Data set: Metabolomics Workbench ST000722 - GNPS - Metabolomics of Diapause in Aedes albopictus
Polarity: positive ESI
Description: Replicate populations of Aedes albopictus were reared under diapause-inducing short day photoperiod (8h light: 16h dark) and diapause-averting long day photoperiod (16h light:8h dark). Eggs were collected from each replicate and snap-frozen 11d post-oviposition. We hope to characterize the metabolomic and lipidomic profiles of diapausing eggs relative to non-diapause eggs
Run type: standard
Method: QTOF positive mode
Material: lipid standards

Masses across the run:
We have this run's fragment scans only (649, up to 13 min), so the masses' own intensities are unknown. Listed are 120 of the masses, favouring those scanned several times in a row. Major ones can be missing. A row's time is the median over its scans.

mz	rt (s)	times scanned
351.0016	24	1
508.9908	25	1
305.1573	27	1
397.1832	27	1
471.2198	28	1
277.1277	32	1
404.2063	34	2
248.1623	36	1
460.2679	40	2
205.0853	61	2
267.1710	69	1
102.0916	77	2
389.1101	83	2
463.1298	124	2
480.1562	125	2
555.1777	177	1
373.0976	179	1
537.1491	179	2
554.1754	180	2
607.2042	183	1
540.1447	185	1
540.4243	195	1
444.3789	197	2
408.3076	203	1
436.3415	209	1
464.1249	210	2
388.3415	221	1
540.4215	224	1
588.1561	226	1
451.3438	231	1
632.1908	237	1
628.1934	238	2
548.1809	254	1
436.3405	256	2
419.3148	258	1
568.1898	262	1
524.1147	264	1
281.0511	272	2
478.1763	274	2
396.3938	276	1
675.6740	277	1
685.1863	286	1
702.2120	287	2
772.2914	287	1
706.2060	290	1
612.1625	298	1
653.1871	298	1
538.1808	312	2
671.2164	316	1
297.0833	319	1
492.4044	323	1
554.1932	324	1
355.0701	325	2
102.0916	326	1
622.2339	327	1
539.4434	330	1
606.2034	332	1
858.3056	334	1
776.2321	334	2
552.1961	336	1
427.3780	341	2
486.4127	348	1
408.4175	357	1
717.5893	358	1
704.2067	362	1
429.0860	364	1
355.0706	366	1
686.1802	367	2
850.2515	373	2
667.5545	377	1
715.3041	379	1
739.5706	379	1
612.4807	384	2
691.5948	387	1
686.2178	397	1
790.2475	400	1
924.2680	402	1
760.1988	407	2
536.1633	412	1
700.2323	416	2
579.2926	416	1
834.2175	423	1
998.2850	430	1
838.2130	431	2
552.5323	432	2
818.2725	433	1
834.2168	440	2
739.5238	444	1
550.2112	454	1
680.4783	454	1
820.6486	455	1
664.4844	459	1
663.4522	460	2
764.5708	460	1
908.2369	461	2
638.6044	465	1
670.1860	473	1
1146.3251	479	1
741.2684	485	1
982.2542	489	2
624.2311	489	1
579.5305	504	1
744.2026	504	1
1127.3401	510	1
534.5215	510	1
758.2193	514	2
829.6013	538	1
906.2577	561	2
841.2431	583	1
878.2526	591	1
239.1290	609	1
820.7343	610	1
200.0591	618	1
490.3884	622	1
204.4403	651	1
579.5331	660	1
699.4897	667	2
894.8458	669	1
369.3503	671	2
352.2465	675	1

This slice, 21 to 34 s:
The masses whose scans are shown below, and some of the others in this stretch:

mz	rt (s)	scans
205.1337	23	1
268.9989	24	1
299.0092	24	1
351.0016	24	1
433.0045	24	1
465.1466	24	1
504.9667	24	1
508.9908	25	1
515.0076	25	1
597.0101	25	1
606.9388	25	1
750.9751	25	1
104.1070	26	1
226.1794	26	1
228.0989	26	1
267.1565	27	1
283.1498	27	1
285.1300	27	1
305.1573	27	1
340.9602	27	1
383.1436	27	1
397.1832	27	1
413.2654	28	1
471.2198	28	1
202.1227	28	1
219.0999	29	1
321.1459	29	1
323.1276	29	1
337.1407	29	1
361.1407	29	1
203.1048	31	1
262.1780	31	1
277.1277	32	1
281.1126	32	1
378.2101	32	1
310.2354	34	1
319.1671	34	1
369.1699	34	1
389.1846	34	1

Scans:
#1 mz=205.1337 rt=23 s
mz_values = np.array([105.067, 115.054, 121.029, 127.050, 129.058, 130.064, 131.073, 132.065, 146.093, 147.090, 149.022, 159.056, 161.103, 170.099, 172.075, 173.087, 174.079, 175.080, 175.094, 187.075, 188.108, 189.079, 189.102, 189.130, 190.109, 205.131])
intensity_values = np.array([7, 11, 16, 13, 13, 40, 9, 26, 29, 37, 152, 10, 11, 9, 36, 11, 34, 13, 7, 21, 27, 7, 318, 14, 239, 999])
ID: The ion is C12H17N2O+. Confidence 0.97.
Annotated peaks: 130.064 C9H8N+; 188.108 C12H14NO+; 189.102 C11H13N2O+; 205.131 C12H17N2O+ precursor

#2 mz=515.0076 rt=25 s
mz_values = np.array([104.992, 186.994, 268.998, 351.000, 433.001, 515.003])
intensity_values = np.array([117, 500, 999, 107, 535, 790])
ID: Reads as salt cluster ion (C12H18O12Na7+). Confidence 0.92.

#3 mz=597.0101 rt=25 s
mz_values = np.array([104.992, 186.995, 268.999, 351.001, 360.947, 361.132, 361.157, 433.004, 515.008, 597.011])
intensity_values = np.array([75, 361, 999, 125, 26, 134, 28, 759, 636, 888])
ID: Reads as salt cluster ion (C14H21O14Na8+). Confidence 0.87.

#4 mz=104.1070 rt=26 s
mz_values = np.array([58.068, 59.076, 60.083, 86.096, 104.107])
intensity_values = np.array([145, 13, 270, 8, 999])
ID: The ion is C5H14NO+. A better scan would help confirm this.

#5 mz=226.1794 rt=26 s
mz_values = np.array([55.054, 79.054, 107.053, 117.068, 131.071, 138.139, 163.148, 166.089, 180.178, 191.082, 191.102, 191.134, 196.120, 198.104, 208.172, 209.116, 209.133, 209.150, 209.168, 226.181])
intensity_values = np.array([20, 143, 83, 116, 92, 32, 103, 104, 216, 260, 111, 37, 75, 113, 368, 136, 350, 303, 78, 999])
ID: Best ion formula, uncertain: C13H24NO2+.

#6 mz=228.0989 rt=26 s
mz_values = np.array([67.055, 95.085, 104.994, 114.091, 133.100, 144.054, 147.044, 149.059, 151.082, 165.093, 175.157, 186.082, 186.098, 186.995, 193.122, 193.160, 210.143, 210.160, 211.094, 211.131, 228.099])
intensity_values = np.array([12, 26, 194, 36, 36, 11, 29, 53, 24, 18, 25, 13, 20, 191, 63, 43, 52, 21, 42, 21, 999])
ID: The ion is C12H15NNaO2+. Another ion of the same compound would help confirm this.

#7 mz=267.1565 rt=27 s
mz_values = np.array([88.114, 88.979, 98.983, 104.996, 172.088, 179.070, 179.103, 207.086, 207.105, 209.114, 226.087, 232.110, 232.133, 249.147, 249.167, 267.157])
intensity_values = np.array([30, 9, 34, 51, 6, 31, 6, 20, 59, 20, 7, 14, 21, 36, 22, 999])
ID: Best ion formula, uncertain: C15H23O4+. The call may need more than this one scan.

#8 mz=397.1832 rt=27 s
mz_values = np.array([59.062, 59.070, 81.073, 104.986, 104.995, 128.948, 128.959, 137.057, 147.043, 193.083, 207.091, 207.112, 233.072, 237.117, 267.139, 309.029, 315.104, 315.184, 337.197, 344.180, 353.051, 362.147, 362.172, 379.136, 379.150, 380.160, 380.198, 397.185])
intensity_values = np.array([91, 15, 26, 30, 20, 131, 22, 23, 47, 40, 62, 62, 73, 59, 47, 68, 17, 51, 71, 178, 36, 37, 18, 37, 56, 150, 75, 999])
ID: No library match. No formula scored well. Mass differences fit H2O + NH3 to 362.147. Low-mass fragments fit 59.062 C2H7N2+.

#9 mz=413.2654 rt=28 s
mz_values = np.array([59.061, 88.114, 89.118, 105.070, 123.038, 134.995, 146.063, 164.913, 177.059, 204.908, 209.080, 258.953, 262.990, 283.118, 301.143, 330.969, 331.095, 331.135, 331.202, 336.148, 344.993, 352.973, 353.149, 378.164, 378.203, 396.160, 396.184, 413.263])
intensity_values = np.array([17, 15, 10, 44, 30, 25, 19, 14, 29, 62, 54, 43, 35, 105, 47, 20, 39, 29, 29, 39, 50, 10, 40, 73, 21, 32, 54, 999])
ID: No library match. No formula scored well. Low-mass fragments fit 105.070 C8H9+, 59.061 C2H7N2+.

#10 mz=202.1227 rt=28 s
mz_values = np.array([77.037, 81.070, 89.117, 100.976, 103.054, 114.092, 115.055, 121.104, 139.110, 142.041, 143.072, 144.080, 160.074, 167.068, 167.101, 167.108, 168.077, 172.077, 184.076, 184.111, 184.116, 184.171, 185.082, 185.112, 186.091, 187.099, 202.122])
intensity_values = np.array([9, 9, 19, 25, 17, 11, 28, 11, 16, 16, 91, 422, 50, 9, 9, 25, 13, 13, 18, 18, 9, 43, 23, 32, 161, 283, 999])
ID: The ion is C13H16NO+. Confidence 0.95.
Annotated peaks: 115.055 C9H7+; 144.080 C10H10N+; 184.111 C13H14N+; 186.091 C12H12NO+; 202.122 C13H16NO+ precursor

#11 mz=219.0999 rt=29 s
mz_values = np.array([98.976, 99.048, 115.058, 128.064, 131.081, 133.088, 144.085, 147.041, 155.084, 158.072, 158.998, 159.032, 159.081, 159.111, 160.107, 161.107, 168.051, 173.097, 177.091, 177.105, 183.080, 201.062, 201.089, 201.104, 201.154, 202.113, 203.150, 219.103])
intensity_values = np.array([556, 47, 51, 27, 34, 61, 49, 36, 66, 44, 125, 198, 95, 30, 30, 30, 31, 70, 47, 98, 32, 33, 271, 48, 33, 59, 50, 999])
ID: Best ion formula, uncertain: C13H15O3+.

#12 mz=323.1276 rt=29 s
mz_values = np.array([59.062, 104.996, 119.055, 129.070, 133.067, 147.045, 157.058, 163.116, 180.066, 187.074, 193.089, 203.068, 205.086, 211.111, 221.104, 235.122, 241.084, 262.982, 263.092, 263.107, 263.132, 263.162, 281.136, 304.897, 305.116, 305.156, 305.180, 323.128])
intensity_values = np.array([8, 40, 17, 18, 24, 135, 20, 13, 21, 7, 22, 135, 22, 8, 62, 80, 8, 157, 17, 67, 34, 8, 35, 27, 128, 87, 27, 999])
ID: Likely formula C20H18O4 ([M+H]+, ion C20H19O4+).

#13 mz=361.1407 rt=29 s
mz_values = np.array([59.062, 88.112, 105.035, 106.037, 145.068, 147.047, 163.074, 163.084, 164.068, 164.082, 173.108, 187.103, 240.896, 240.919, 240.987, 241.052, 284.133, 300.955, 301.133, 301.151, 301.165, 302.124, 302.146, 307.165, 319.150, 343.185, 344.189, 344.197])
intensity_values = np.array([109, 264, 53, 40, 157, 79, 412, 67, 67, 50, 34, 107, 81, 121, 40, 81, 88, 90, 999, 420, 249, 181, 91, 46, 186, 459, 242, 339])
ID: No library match. No formula scored well. Low-mass fragments fit 88.112 C5H14N+, 59.062 C2H7N2+.

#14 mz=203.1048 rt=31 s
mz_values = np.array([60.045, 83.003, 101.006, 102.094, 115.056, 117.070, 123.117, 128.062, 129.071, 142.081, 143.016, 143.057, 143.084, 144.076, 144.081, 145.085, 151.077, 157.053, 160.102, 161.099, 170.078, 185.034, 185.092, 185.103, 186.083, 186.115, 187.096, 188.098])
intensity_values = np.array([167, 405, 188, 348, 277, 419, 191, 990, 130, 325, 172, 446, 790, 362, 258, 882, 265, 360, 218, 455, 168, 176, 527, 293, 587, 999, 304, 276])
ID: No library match. No formula scored well. Mass differences fit C2H4O2 to 143.084. Low-mass fragments fit 144.081 C10H10N+, 123.117 C9H15+, 60.045 C2H6NO+.

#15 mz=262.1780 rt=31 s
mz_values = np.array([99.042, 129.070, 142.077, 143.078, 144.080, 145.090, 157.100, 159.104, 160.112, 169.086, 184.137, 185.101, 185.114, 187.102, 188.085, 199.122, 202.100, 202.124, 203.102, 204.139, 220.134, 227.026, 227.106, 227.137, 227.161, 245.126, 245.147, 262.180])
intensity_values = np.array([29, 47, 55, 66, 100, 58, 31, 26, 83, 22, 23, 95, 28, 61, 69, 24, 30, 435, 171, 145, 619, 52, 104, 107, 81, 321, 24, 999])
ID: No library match. No formula scored well. Low-mass fragments fit 160.112 C11H14N+, 144.080 C10H10N+, 129.070 C10H9+.

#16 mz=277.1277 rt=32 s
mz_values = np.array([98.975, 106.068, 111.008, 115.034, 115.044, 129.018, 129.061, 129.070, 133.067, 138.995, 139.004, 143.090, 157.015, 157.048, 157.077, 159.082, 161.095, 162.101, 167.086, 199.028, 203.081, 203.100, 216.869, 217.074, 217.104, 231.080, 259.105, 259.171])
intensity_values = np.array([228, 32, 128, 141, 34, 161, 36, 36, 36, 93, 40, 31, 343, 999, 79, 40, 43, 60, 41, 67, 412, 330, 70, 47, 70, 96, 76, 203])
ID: [M+H]+ of C12H20O7; best candidate, uncertain: Triethyl citrate, CCOC(=O)CC(O)(CC(=O)OCC)C(=O)OCC.

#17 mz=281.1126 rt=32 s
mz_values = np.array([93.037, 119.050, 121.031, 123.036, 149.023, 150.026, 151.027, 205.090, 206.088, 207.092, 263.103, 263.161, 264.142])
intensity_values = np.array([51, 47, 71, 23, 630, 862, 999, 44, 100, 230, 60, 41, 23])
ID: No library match. Ranked ion formulas (unconfirmed): C13H17N2O5+ 0.89. Top candidate: [M+H]+ of C13H16N2O5. If C13H17N2O5+: assigned product ions: 263.103 C13H15N2O4+, 149.023 C8H5O3+, 119.050 C8H7O+.

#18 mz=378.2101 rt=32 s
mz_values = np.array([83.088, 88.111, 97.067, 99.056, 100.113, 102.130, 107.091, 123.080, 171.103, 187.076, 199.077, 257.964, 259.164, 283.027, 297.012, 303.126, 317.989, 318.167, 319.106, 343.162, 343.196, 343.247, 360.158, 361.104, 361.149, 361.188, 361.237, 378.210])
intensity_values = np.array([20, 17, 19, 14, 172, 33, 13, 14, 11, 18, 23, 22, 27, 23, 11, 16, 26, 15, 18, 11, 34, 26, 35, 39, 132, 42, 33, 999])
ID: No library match. No formula scored well. Low-mass fragments fit 100.113 C6H14N+, 99.056 C4H7N2O+, 88.111 C5H14N+.

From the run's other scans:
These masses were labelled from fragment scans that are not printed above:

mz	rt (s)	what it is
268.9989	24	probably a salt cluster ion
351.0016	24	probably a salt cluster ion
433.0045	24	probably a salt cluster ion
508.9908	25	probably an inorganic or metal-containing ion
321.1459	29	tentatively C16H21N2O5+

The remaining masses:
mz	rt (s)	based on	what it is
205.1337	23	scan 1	C12H17N2O+
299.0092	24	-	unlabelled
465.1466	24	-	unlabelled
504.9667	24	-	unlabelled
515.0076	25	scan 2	probably a salt cluster ion
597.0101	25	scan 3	probably a salt cluster ion
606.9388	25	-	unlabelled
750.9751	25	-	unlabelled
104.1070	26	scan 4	probably C5H14NO+
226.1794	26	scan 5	tentatively C13H24NO2+
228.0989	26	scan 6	probably C12H15NNaO2+
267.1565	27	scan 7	tentatively C15H23O4+
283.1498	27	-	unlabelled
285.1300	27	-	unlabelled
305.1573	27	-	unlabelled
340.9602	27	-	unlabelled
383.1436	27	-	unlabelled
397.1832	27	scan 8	unlabelled
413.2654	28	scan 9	unlabelled
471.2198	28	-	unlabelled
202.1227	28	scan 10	C13H16NO+
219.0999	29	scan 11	tentatively C13H15O3+
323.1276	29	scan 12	probably C20H18O4 [M+H]+
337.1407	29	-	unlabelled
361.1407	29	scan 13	unlabelled
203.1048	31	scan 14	unlabelled
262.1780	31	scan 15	unlabelled
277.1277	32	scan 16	tentatively Triethyl citrate, C12H20O7 [M+H]+, usually a lab contaminant
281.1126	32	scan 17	unlabelled
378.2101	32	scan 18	unlabelled
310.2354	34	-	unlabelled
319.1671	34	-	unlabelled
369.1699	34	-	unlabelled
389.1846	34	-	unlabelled